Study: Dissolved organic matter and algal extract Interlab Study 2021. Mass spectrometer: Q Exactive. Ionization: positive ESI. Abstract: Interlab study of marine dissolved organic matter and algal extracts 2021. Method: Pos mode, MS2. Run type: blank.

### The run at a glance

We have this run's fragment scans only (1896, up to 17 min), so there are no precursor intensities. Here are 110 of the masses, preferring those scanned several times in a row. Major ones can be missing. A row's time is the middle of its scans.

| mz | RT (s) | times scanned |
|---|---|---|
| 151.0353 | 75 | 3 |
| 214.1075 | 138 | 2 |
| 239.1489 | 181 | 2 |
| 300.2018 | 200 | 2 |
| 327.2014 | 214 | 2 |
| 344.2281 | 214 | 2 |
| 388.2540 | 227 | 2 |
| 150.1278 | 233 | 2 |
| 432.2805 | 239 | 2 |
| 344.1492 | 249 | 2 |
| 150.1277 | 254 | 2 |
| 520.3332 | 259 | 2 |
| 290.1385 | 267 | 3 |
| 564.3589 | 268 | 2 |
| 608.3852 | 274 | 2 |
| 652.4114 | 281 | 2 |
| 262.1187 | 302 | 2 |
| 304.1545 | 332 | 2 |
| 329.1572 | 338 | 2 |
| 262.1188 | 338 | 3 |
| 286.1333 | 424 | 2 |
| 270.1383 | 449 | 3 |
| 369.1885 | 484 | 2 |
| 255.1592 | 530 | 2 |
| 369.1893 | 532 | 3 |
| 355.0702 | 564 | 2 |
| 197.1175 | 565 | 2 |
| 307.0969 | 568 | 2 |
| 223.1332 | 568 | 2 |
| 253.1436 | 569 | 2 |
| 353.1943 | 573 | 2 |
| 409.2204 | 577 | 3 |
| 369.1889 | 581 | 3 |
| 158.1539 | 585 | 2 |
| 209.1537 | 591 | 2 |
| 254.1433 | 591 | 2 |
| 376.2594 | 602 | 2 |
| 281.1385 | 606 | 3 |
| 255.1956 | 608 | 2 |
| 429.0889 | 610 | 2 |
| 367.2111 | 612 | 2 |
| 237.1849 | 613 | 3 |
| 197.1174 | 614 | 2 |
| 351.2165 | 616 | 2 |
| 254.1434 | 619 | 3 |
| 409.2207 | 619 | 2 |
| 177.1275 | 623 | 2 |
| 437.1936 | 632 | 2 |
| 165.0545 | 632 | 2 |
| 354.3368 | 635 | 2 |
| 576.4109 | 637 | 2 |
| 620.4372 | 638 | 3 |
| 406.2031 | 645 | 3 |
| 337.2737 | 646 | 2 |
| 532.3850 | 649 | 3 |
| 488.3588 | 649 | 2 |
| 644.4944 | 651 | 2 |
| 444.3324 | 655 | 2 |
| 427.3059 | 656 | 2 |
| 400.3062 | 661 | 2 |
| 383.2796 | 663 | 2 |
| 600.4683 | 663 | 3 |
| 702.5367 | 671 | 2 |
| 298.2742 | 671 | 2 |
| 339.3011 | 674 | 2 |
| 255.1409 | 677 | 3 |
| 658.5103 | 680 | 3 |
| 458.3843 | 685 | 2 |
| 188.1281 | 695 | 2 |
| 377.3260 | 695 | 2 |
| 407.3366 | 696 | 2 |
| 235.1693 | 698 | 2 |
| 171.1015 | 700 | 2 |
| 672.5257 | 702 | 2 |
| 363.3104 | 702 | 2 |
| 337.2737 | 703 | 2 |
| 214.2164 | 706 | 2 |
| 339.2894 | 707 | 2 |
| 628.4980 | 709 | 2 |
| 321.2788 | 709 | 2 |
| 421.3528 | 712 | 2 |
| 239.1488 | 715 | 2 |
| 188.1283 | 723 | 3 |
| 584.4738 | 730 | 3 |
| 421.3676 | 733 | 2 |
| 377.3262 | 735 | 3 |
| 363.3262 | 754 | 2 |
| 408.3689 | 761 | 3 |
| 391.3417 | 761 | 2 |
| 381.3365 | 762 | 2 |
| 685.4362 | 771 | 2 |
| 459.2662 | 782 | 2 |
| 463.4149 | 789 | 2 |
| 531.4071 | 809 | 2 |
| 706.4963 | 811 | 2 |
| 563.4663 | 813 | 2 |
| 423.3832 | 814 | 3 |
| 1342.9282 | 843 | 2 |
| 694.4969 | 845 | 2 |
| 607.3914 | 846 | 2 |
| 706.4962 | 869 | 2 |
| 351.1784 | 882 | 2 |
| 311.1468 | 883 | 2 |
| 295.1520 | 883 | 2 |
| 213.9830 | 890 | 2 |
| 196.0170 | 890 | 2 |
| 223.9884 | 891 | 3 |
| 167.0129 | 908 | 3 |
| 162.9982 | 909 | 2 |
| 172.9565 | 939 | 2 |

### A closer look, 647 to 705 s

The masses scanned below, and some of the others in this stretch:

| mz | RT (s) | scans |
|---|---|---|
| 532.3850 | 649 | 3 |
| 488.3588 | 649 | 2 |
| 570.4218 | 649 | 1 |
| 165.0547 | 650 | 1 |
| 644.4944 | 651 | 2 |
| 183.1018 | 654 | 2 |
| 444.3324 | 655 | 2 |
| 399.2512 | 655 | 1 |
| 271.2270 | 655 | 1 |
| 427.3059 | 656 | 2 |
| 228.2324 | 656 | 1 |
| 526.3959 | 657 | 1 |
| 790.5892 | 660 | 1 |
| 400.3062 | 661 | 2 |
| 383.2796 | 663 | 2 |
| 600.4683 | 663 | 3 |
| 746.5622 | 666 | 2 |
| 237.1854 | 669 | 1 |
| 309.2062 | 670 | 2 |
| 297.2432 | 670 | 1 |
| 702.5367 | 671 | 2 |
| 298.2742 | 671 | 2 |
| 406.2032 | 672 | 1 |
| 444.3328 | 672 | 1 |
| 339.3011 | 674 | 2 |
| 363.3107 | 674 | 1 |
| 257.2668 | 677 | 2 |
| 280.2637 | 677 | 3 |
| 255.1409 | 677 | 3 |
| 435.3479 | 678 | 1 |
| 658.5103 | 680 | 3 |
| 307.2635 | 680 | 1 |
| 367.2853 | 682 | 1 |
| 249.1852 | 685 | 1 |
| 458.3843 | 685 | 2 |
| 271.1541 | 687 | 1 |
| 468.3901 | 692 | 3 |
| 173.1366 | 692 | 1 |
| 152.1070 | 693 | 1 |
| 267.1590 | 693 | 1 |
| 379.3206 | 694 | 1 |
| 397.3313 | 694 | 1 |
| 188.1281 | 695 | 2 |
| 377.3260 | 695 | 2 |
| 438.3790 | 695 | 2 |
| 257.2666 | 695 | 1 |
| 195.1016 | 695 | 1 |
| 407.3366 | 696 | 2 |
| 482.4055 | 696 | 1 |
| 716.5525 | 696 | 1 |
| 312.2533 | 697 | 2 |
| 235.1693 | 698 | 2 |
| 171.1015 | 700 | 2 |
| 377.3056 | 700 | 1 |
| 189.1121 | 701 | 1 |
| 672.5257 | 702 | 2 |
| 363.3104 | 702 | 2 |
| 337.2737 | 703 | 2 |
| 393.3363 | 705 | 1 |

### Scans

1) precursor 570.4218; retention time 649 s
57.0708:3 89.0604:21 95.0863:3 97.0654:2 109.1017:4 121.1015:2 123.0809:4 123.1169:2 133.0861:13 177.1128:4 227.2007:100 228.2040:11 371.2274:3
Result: Small ions: 89.0604 C4H9O2+. Often a marker: 89.0604 (polyethylene glycol unit); isomers are possible. Formula: undetermined. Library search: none. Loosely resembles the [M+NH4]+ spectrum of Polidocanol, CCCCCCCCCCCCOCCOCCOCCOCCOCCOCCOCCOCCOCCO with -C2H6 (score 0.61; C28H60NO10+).

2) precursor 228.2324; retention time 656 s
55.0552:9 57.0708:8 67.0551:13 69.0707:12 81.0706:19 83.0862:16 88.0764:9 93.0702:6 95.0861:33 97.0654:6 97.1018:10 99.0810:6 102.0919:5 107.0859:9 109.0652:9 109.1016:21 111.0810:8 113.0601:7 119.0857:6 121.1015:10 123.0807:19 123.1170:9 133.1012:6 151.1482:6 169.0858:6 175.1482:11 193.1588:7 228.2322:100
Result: Tentative composition C14H30NO+.
Peak assignments:
- 55.0552 = C4H7+ (C10H23NO lost)
- 57.0708 = C4H9+ (C10H21NO lost)
- 67.0551 = C5H7+
- 69.0707 = C5H9+ (C9H21NO lost)
- 81.0706 = C6H9+
- 83.0862 = C6H11+ (C8H19NO lost)
- 88.0764 = C4H10NO+ (C10H20 lost)
- 93.0702 = C7H9+
- 95.0861 = C7H11+
- 97.0654 = C6H9O+
- 97.1018 = C7H13+ (C7H17NO lost)
- 99.0810 = C6H11O+ (C8H19N lost)
- 102.0919 = C5H12NO+ (C9H18 lost)
- 107.0859 = C8H11+
- 109.1016 = C8H13+
- 111.0810 = C7H11O+
- 151.1482 = C11H19+
- 228.2322 = C14H30NO+ precursor

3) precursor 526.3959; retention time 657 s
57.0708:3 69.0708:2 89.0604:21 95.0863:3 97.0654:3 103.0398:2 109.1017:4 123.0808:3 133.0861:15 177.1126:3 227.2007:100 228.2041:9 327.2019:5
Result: [M+NH4]+ of C26H52O9; probably CCCCCCCCCCCC(=O)OCCOCCOCCOCCOCCOCCOCCO or a near isomer. Class: Fatty Acyls.
Peak assignments:
- 89.0604 = C4H9O2+
- 133.0861 = C6H13O3+
- 227.2007 = C14H27O2+
- 327.2019 = C14H31O8+ (C12H25NO lost)

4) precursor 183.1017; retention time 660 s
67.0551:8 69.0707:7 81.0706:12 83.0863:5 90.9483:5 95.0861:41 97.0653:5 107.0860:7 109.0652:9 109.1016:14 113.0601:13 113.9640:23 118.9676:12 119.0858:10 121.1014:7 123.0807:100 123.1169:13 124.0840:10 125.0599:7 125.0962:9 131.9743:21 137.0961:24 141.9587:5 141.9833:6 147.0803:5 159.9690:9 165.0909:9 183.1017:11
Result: Likely formula C10H14O3 ([M+H]+, ion C10H15O3+).
Peak assignments:
- 67.0551 = C5H7+ (C5H8O3 lost)
- 69.0707 = C5H9+ (C5H6O3 lost)
- 81.0706 = C6H9+ (C4H6O3 lost)
- 83.0863 = C6H11+ (C4H4O3 lost)
- 95.0861 = C7H11+ (C3H4O3 lost)
- 97.0653 = C6H9O+ (C4H6O2 lost)
- 107.0860 = C8H11+ (C2H4O3 lost)
- 109.0652 = C7H9O+ (C3H6O2 lost)
- 109.1016 = C8H13+ (C2H2O3 lost)
- 113.0601 = C6H9O2+ (C4H6O lost)
- 119.0858 = C9H11+ (CH2O2 + H2O lost)
- 125.0599 = C7H9O2+ (C3H6O lost)
- 147.0803 = C10H11O+ (2 H2O lost)
- 165.0909 = C10H13O2+ (H2O lost)
- 183.1017 = C10H15O3+ precursor

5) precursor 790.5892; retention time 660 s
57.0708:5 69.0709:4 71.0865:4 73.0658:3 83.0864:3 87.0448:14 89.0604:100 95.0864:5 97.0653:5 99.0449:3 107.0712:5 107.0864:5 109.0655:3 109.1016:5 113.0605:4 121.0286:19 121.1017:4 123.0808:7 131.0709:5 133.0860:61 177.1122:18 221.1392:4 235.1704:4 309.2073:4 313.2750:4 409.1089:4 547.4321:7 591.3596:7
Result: Tentative composition C39H84NO14+.
Chance of each structure for C39H80O14 [M+NH4]+:
- CCCCCCCCCCCCCOCCOCCOCCOCCOCCOCCOCCOCCOCCOCCOCCOCCOCCO, p=47%
- none of these, p=53%
Peak assignments:
- 57.0708 = C4H9+
- 69.0709 = C5H9+
- 71.0865 = C5H11+
- 87.0448 = C4H7O2+
- 89.0604 = C4H9O2+
- 95.0864 = C7H11+
- 97.0653 = C6H9O+
- 107.0712 = C4H11O3+
- 107.0864 = C8H11+
- 109.1016 = C8H13+
- 121.0286 = C7H5O2+
- 131.0709 = C6H11O3+
- 133.0860 = C6H13O3+
- 177.1122 = C8H17O4+
- 235.1704 = C15H23O2+
- 591.3596 = C26H55O14+ (C13H29N lost)

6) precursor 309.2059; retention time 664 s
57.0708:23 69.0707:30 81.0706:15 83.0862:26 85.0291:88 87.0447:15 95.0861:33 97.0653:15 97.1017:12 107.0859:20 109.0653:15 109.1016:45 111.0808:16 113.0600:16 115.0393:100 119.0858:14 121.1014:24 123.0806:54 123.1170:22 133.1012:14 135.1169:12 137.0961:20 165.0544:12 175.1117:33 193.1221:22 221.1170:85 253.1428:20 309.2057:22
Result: Likely formula C18H28O4 ([M+H]+, ion C18H29O4+).
Peak assignments:
- 57.0708 = C4H9+
- 69.0707 = C5H9+
- 81.0706 = C6H9+
- 83.0862 = C6H11+
- 85.0291 = C4H5O2+
- 87.0447 = C4H7O2+
- 95.0861 = C7H11+
- 97.0653 = C6H9O+
- 97.1017 = C7H13+
- 107.0859 = C8H11+
- 109.0653 = C7H9O+
- 109.1016 = C8H13+
- 111.0808 = C7H11O+ (C11H18O3 lost)
- 113.0600 = C6H9O2+ (C12H20O2 lost)
- 115.0393 = C5H7O3+ (C13H22O lost)
- 119.0858 = C9H11+ (C9H18O4 lost)
- 133.1012 = C10H13+ (C8H16O4 lost)
- 165.0544 = C9H9O3+ (C9H20O lost)
- 175.1117 = C12H15O+ (C6H14O3 lost)
- 193.1221 = C12H17O2+ (C6H12O2 lost)
- 221.1170 = C13H17O3+ (C5H12O lost)
- 253.1428 = C14H21O4+ (C4H8 lost)
- 309.2057 = C18H29O4+ precursor

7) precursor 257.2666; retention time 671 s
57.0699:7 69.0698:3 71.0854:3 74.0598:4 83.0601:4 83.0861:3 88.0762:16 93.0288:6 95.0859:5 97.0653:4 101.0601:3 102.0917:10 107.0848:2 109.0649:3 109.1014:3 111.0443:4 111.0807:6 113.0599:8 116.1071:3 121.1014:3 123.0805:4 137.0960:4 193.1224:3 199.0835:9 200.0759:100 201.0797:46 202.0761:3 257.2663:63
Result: Small ions: 57.0699 C4H9+. Formula: undetermined. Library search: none.

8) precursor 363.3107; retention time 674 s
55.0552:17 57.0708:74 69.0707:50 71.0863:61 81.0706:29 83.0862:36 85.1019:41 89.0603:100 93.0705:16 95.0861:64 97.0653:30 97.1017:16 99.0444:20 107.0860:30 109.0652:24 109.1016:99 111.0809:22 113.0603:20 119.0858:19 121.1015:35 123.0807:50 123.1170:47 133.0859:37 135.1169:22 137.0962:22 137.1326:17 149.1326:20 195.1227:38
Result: Tentatively 3,6,9,12-Tetraoxatetracosan-1-ol, CCCCCCCCCCCCOCCOCCOCCOCCO or a related isomer (C20H42O5, [M+H]+). Class: Organooxygen compounds.
Peak assignments:
- 55.0552 = C4H7+
- 57.0708 = C4H9+
- 69.0707 = C5H9+
- 71.0863 = C5H11+
- 81.0706 = C6H9+
- 83.0862 = C6H11+
- 85.1019 = C6H13+
- 93.0705 = C7H9+
- 95.0861 = C7H11+
- 97.0653 = C6H9O+
- 97.1017 = C7H13+
- 99.0444 = C5H7O2+
- 107.0860 = C8H11+
- 109.0652 = C7H9O+
- 109.1016 = C8H13+
- 111.0809 = C7H11O+
- 113.0603 = C6H9O2+
- 119.0858 = C9H11+
- 137.1326 = C10H17+
- 149.1326 = C11H17+
- 195.1227 = C8H19O5+ (C12H24 lost)

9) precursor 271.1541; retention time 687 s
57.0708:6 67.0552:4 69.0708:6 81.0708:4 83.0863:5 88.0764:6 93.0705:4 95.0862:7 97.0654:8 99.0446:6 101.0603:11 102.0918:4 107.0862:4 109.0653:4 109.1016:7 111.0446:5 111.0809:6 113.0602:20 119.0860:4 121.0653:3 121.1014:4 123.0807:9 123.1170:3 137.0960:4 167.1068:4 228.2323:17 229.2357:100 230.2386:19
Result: Small ions: 88.0764 C4H10NO+, 83.0863 C6H11+, 69.0708 C5H9+, 57.0708 C4H9+. Formula: undetermined. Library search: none.

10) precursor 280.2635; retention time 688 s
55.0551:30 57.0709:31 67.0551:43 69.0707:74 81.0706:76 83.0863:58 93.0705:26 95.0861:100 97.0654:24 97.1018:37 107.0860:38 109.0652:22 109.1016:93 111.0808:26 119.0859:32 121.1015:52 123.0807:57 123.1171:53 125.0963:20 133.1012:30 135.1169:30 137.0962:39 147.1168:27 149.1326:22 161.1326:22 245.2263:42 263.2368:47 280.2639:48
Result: Ion formula C18H34NO+; adduct and structure open. Class: Fatty Acyls.
Peak assignments:
- 55.0551 = C4H7+
- 57.0709 = C4H9+
- 67.0551 = C5H7+
- 69.0707 = C5H9+
- 81.0706 = C6H9+ (C12H25NO lost)
- 83.0863 = C6H11+ (C12H23NO lost)
- 93.0705 = C7H9+ (C11H25NO lost)
- 95.0861 = C7H11+ (C11H23NO lost)
- 97.0654 = C6H9O+ (C12H25N lost)
- 97.1018 = C7H13+ (C11H21NO lost)
- 107.0860 = C8H11+ (C10H23NO lost)
- 109.0652 = C7H9O+ (C11H25N lost)
- 109.1016 = C8H13+ (C10H21NO lost)
- 111.0808 = C7H11O+ (C11H23N lost)
- 119.0859 = C9H11+
- 133.1012 = C10H13+
- 147.1168 = C11H15+
- 149.1326 = C11H17+ (C7H17NO lost)
- 245.2263 = C18H29+ (H2O + NH3 lost)
- 263.2368 = C18H31O+ (NH3 lost)
- 280.2639 = C18H34NO+ precursor

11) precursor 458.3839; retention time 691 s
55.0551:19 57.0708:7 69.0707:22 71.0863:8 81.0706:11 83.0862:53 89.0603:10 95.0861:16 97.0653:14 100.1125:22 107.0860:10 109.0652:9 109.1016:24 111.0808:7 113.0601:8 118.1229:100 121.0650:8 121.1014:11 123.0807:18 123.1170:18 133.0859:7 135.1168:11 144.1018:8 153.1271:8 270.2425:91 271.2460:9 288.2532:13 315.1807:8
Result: Likely formula C26H51NO5 ([M+H]+, ion C26H52NO5+).
Peak assignments:
- 55.0551 = C4H7+
- 57.0708 = C4H9+
- 69.0707 = C5H9+
- 71.0863 = C5H11+
- 81.0706 = C6H9+
- 83.0862 = C6H11+
- 95.0861 = C7H11+
- 97.0653 = C6H9O+
- 100.1125 = C6H14N+
- 107.0860 = C8H11+
- 109.0652 = C7H9O+
- 109.1016 = C8H13+
- 111.0808 = C7H11O+
- 113.0601 = C6H9O2+
- 118.1229 = C6H16NO+
- 121.0650 = C8H9O+
- 144.1018 = C7H14NO2+
- 153.1271 = C10H17O+
- 270.2425 = C16H32NO2+ (C10H20O3 lost)
- 288.2532 = C16H34NO3+ (C10H18O2 lost)

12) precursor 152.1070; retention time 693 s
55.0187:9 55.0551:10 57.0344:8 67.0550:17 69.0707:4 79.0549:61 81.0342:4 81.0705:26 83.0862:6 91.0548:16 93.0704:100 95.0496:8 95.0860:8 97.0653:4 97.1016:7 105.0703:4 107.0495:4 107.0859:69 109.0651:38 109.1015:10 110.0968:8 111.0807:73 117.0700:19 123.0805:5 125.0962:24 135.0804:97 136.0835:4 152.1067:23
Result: Ion formula C9H14NO+; adduct and structure open.
Peak assignments:
- 55.0187 = C3H3O+ (C6H11N lost)
- 55.0551 = C4H7+ (C5H7NO lost)
- 57.0344 = C3H5O+ (C6H9N lost)
- 67.0550 = C5H7+ (C4H7NO lost)
- 79.0549 = C6H7+ (C3H7NO lost)
- 81.0342 = C5H5O+ (C4H9N lost)
- 81.0705 = C6H9+ (C3H5NO lost)
- 83.0862 = C6H11+ (C3H3NO lost)
- 91.0548 = C7H7+ (C2H7NO lost)
- 93.0704 = C7H9+ (C2H5NO lost)
- 95.0496 = C6H7O+ (C3H7N lost)
- 95.0860 = C7H11+ (C2H3NO lost)
- 97.0653 = C6H9O+ (C3H5N lost)
- 97.1016 = C7H13+ (C2HNO lost)
- 107.0495 = C7H7O+ (C2H7N lost)
- 107.0859 = C8H11+ (CH3NO lost)
- 109.0651 = C7H9O+ (C2H5N lost)
- 109.1015 = C8H13+ (HNCO lost)
- 110.0968 = C7H12N+ (C2H2O lost)
- 111.0807 = C7H11O+ (C2H3N lost)
- 117.0700 = C9H9+ (H2O + NH3 lost)
- 135.0804 = C9H11O+ (NH3 lost)
- 152.1067 = C9H14NO+ precursor

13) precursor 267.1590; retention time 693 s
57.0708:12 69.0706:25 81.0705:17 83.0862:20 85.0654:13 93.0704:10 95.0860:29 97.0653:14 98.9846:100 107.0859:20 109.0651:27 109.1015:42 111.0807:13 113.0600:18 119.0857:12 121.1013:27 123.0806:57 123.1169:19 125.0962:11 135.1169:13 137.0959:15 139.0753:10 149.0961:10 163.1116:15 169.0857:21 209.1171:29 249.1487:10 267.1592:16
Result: Ion formula C15H23O4+; adduct and structure open.
Peak assignments:
- 57.0708 = C4H9+
- 69.0706 = C5H9+ (C10H14O4 lost)
- 81.0705 = C6H9+ (C9H14O4 lost)
- 83.0862 = C6H11+ (C9H12O4 lost)
- 85.0654 = C5H9O+ (C10H14O3 lost)
- 93.0704 = C7H9+ (C8H14O4 lost)
- 95.0860 = C7H11+ (C8H12O4 lost)
- 97.0653 = C6H9O+ (C9H14O3 lost)
- 107.0859 = C8H11+ (C7H12O4 lost)
- 109.0651 = C7H9O+ (C8H14O3 lost)
- 109.1015 = C8H13+ (C7H10O4 lost)
- 111.0807 = C7H11O+ (C8H12O3 lost)
- 113.0600 = C6H9O2+ (C9H14O2 lost)
- 119.0857 = C9H11+ (C6H12O4 lost)
- 139.0753 = C8H11O2+ (C7H12O2 lost)
- 149.0961 = C10H13O+ (C5H10O3 lost)
- 163.1116 = C11H15O+ (C4H8O3 lost)
- 169.0857 = C9H13O3+ (C6H10O lost)
- 209.1171 = C12H17O3+ (C3H6O lost)
- 249.1487 = C15H21O3+ (H2O lost)
- 267.1592 = C15H23O4+ precursor

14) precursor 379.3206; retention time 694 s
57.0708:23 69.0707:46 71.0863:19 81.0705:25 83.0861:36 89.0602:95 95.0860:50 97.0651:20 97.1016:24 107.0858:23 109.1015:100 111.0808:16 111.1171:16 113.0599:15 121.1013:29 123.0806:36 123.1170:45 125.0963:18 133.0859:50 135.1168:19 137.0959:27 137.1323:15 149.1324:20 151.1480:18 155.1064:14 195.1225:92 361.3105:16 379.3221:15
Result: Ion formula C24H43O3+; adduct and structure open. This ion alone may not settle the call.
Peak assignments:
- 57.0708 = C4H9+
- 69.0707 = C5H9+
- 71.0863 = C5H11+
- 81.0705 = C6H9+
- 83.0861 = C6H11+
- 95.0860 = C7H11+
- 97.0651 = C6H9O+
- 97.1016 = C7H13+
- 107.0858 = C8H11+
- 109.1015 = C8H13+
- 111.0808 = C7H11O+
- 111.1171 = C8H15+
- 113.0599 = C6H9O2+
- 137.1323 = C10H17+
- 149.1324 = C11H17+
- 151.1480 = C11H19+
- 155.1064 = C9H15O2+
- 361.3105 = C24H41O2+ (H2O lost)
- 379.3221 = C24H43O3+ precursor

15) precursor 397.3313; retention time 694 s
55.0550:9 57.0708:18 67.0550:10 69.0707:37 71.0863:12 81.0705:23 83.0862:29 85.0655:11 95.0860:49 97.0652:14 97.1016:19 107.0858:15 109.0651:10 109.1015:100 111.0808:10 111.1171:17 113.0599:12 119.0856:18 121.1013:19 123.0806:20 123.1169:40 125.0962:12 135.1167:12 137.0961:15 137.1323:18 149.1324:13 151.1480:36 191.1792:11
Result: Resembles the [M+H]+ spectrum of FA 22:1 (m/z 339.3258); the precursor differs by +C2H2O2. 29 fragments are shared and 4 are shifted. Ion C24H45O4+, neutral C24H44O4. The formula is firmer than the structure.
Peak assignments:
- 55.0550 = C4H7+
- 57.0708 = C4H9+
- 67.0550 = C5H7+
- 69.0707 = C5H9+
- 71.0863 = C5H11+
- 81.0705 = C6H9+
- 83.0862 = C6H11+
- 85.0655 = C5H9O+
- 95.0860 = C7H11+
- 97.0652 = C6H9O+
- 97.1016 = C7H13+
- 107.0858 = C8H11+
- 109.1015 = C8H13+
- 111.0808 = C7H11O+
- 111.1171 = C8H15+
- 113.0599 = C6H9O2+
- 137.1323 = C10H17+
- 149.1324 = C11H17+
- 151.1480 = C11H19+
- 191.1792 = C14H23+

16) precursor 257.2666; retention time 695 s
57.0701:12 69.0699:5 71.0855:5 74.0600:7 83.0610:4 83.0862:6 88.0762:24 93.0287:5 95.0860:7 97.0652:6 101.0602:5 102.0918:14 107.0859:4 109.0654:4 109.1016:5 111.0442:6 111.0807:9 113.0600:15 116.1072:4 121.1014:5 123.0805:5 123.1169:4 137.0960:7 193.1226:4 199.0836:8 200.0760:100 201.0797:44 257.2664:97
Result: Small ions: 57.0701 C4H9+. Formula: undetermined. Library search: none.

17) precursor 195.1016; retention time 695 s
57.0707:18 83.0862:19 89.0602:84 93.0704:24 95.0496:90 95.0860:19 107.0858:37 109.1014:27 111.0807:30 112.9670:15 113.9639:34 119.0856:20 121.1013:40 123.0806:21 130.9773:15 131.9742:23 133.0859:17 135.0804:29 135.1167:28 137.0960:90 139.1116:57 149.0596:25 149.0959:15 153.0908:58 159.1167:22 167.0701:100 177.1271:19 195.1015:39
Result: Likely formula C11H14O3 ([M+H]+, ion C11H15O3+).
Peak assignments:
- 57.0707 = C4H9+ (C7H6O3 lost)
- 83.0862 = C6H11+ (C5H4O3 lost)
- 93.0704 = C7H9+ (C4H6O3 lost)
- 95.0496 = C6H7O+ (C5H8O2 lost)
- 95.0860 = C7H11+ (C4H4O3 lost)
- 107.0858 = C8H11+ (C3H4O3 lost)
- 109.1014 = C8H13+ (C3H2O3 lost)
- 111.0807 = C7H11O+ (C4H4O2 lost)
- 119.0856 = C9H11+ (C2H4O3 lost)
- 135.0804 = C9H11O+ (C2H4O2 lost)
- 139.1116 = C9H15O+ (C2O2 lost)
- 149.0596 = C9H9O2+ (C2H6O lost)
- 149.0959 = C10H13O+ (CH2O2 lost)
- 153.0908 = C9H13O2+ (C2H2O lost)
- 167.0701 = C9H11O3+ (C2H4 lost)
- 195.1015 = C11H15O3+ precursor

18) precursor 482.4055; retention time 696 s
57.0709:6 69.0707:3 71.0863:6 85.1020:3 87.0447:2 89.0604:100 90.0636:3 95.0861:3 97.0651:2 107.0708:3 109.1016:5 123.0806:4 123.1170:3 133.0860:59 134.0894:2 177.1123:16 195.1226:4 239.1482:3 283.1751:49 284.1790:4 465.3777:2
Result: Likely formula C25H52O7 ([M+NH4]+, ion C25H56NO7+).
Chance of each structure for C25H52O7 [M+NH4]+:
- CCCCCCCCCCCCCOCCOCCOCCOCCOCCOCCO, p=13%
- CCCCCCCCCCCC(C)OCCOCCOCCOCCOCCOCCO (in silico), p=7%
- none of these, p=80%
Peak assignments:
- 57.0709 = C4H9+
- 71.0863 = C5H11+
- 109.1016 = C8H13+
- 195.1226 = C8H19O5+
- 283.1751 = C12H27O7+ (C13H29N lost)

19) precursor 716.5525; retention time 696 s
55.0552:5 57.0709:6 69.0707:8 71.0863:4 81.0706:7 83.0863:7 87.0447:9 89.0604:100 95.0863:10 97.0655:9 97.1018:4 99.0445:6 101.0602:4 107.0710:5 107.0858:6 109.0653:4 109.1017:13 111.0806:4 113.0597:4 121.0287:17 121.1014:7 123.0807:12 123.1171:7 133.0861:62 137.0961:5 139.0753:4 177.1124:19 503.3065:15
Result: Tentative composition C36H78NO12+.
Chance of each structure for C36H74O12 [M+NH4]+:
- CCCCCCCCCCCCCCOCCOCCOCCOCCOCCOCCOCCOCCOCCOCCOCCO, p=15%
- none of these, p=85%
Peak assignments:
- 55.0552 = C4H7+
- 57.0709 = C4H9+
- 69.0707 = C5H9+
- 81.0706 = C6H9+
- 83.0863 = C6H11+
- 87.0447 = C4H7O2+
- 89.0604 = C4H9O2+
- 95.0863 = C7H11+
- 97.0655 = C6H9O+
- 97.1018 = C7H13+
- 99.0445 = C5H7O2+
- 107.0710 = C4H11O3+
- 107.0858 = C8H11+
- 109.0653 = C7H9O+
- 109.1017 = C8H13+
- 111.0806 = C7H11O+
- 113.0597 = C6H9O2+
- 121.0287 = C7H5O2+
- 133.0861 = C6H13O3+
- 177.1124 = C8H17O4+
- 503.3065 = C22H47O12+

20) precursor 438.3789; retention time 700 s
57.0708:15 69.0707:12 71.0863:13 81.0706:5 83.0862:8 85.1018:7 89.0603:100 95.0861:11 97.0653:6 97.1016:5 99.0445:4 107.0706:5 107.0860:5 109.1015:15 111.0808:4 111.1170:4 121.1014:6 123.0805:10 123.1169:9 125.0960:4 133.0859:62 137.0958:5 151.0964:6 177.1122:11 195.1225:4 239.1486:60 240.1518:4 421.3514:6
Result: Likely formula C23H48O6 ([M+NH4]+, ion C23H52NO6+). Class: Organooxygen compounds.
Chance of each structure for C23H48O6 [M+NH4]+:
- 2-[2-[2-[2-(2-tridecoxyethoxy)ethoxy]ethoxy]ethoxy]ethanol, CCCCCCCCCCCCCOCCOCCOCCOCCOCCO, p=13%
- CCCCCCCCCCCC(C)OCCOCCOCCOCCOCCO (in silico), p=8%
- CCCCCCCC(CCCCC)OCCOCCOCCOCCOCCO, p=3%
- none of these, p=76%
Peak assignments:
- 57.0708 = C4H9+
- 69.0707 = C5H9+
- 71.0863 = C5H11+
- 81.0706 = C6H9+
- 83.0862 = C6H11+
- 85.1018 = C6H13+
- 95.0861 = C7H11+
- 97.0653 = C6H9O+
- 97.1016 = C7H13+
- 107.0706 = C4H11O3+
- 107.0860 = C8H11+
- 109.1015 = C8H13+
- 111.1170 = C8H15+
- 151.0964 = C6H15O4+
- 195.1225 = C8H19O5+
- 239.1486 = C10H23O6+ (C13H29N lost)
- 421.3514 = C23H49O6+ (NH3 lost)

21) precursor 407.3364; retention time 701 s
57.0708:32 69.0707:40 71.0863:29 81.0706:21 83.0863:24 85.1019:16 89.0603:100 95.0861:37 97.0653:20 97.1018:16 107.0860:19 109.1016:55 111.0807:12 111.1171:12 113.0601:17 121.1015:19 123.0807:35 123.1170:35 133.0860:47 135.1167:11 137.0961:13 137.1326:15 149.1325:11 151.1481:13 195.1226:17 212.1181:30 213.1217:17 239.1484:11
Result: Tentative composition C22H47O6+.
Chance of each structure for C22H46O6 [M+H]+:
- Laureth-5, CCCCCCCCCCCCOCCOCCOCCOCCOCCO, p=21%
- CCCCCCCCCCCCC(O)COCCOCCOCCOCCO, p=7%
- none of these, p=72%
Peak assignments:
- 57.0708 = C4H9+
- 69.0707 = C5H9+
- 71.0863 = C5H11+
- 81.0706 = C6H9+
- 83.0863 = C6H11+
- 85.1019 = C6H13+
- 95.0861 = C7H11+
- 97.0653 = C6H9O+
- 97.1018 = C7H13+
- 107.0860 = C8H11+
- 109.1016 = C8H13+
- 111.0807 = C7H11O+
- 111.1171 = C8H15+
- 113.0601 = C6H9O2+
- 137.1326 = C10H17+
- 149.1325 = C11H17+
- 151.1481 = C11H19+
- 195.1226 = C8H19O5+
- 239.1484 = C10H23O6+ (C12H24 lost)

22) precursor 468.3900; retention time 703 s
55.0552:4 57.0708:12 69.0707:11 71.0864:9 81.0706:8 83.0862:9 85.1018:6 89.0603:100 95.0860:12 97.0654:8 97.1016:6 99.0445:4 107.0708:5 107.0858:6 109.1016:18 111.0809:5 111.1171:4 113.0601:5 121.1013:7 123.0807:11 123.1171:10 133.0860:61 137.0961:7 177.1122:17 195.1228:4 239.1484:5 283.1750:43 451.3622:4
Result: Likely formula C24H50O7 ([M+NH4]+, ion C24H54NO7+). Class: Organooxygen compounds.
Chance of each structure for C24H50O7 [M+NH4]+:
- Hexaethylene glycol monododecyl ether, CCCCCCCCCCCCOCCOCCOCCOCCOCCOCCO, p=38%
- CCCCCCCCCCC(C)OCCOCCOCCOCCOCCOCCO (in silico), p=5%
- none of these, p=57%
Peak assignments:
- 57.0708 = C4H9+
- 69.0707 = C5H9+
- 71.0864 = C5H11+
- 81.0706 = C6H9+
- 83.0862 = C6H11+
- 85.1018 = C6H13+
- 95.0860 = C7H11+
- 97.0654 = C6H9O+
- 97.1016 = C7H13+
- 99.0445 = C5H7O2+
- 107.0708 = C4H11O3+
- 107.0858 = C8H11+
- 109.1016 = C8H13+
- 111.0809 = C7H11O+
- 113.0601 = C6H9O2+
- 239.1484 = C10H23O6+
- 283.1750 = C12H27O7+ (C12H27N lost)
- 451.3622 = C24H51O7+ (NH3 lost)

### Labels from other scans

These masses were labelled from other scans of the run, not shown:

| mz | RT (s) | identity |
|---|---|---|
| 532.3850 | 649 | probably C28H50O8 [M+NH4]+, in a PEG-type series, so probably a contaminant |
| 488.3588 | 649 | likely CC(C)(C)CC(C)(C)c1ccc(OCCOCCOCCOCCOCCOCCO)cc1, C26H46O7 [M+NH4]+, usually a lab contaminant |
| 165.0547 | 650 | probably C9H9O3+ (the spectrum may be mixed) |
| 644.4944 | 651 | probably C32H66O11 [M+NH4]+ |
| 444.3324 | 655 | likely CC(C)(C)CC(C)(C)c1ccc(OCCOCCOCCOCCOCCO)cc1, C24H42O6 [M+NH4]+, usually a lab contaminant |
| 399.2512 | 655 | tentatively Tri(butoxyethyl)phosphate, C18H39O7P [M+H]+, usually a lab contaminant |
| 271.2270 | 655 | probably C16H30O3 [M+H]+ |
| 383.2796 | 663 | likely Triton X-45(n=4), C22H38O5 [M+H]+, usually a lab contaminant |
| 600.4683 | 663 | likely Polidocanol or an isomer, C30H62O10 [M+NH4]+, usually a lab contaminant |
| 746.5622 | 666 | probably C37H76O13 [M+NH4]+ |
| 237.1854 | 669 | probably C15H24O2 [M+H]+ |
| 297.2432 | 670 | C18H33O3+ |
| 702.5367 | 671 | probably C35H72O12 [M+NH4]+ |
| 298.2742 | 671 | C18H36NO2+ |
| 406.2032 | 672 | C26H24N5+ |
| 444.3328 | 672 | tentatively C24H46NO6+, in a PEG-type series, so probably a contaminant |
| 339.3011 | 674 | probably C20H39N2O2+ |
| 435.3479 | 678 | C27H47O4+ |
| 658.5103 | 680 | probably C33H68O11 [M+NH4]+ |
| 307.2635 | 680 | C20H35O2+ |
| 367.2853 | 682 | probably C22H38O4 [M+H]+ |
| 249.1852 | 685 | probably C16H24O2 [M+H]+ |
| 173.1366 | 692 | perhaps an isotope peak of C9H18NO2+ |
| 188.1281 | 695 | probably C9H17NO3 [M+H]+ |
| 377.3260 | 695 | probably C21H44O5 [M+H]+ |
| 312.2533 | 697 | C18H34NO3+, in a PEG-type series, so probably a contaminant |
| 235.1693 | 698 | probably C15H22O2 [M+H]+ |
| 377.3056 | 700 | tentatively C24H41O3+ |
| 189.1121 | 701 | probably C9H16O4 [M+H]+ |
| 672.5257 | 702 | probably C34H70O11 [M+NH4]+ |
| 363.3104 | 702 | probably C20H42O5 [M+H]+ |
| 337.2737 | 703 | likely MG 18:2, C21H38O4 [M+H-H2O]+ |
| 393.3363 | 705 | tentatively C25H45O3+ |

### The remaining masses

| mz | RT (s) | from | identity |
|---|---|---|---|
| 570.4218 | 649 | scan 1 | unknown |
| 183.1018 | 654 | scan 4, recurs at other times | probably C10H14O3 [M+H]+ (perhaps background, or a peak's tail) |
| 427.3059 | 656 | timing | probably [M+H]+ of the molecule that gives 444.3324 (likely CC(C)(C)CC(C)(C)c1ccc(OCCOCCOCCOCCOCCO)cc1), usually a lab contaminant |
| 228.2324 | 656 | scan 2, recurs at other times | tentatively C14H30NO+ (perhaps background, or a peak's tail) |
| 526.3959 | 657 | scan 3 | likely CCCCCCCCCCCC(=O)OCCOCCOCCOCCOCCOCCOCCO or an isomer, C26H52O9 [M+NH4]+, usually a lab contaminant |
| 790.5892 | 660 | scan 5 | tentatively C39H84NO14+ |
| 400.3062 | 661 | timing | probably [M+NH4]+ of the molecule that gives 383.2796 (likely Triton X-45(n=4)), usually a lab contaminant |
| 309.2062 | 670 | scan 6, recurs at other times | probably C18H28O4 [M+H]+ (perhaps background, or a peak's tail) |
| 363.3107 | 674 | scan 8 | tentatively 3,6,9,12-Tetraoxatetracosan-1-ol or an isomer, C20H42O5 [M+H]+, usually a lab contaminant |
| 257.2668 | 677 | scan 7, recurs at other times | unknown (perhaps background, or a peak's tail) |
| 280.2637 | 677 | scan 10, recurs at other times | C18H34NO+ (perhaps background, or a peak's tail) |
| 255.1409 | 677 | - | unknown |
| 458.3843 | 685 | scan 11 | probably C26H51NO5 [M+H]+ |
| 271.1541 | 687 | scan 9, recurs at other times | unknown (perhaps background, or a peak's tail) |
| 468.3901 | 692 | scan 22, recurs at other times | probably C24H50O7 [M+NH4]+ (perhaps background, or a peak's tail) |
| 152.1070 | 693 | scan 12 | C9H14NO+ |
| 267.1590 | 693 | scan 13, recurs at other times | C15H23O4+ (perhaps background, or a peak's tail) |
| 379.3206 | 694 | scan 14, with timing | probably [M+H-H2O]+ of the molecule that gives 397.3313 (C24H44O4) |
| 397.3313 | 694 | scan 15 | probably C24H44O4 [M+H]+ |
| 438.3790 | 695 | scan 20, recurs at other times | probably C23H48O6 [M+NH4]+ (perhaps background, or a peak's tail) |
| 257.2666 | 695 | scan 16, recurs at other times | unknown (perhaps background, or a peak's tail) |
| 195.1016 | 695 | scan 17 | probably C11H14O3 [M+H]+ |
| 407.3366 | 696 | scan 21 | tentatively C22H47O6+ |
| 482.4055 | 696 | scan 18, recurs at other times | probably C25H52O7 [M+NH4]+ (perhaps background, or a peak's tail) |
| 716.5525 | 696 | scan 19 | tentatively C36H78NO12+ |
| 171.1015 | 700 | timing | probably [M+H-H2O]+ of the molecule that gives 189.1121 (C9H16O4) |

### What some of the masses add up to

- At 655 s, 2 masses probably come from one molecule, likely CC(C)(C)CC(C)(C)c1ccc(OCCOCCOCCOCCOCCO)cc1 (C24H42O6), usually a lab contaminant: 444.3324 [M+NH4]+ and 427.3059 [M+H]+.
- At 663 s, 2 masses probably come from one molecule, likely Triton X-45(n=4) (C22H38O5), usually a lab contaminant: 383.2796 [M+H]+ and 400.3062 [M+NH4]+.
- At 694 s, 2 masses probably come from one molecule, C24H44O4: 397.3313 [M+H]+ and 379.3206 [M+H-H2O]+.
- At 701 s, 2 masses probably come from one molecule, C9H16O4: 189.1121 [M+H]+ and 171.1015 [M+H-H2O]+.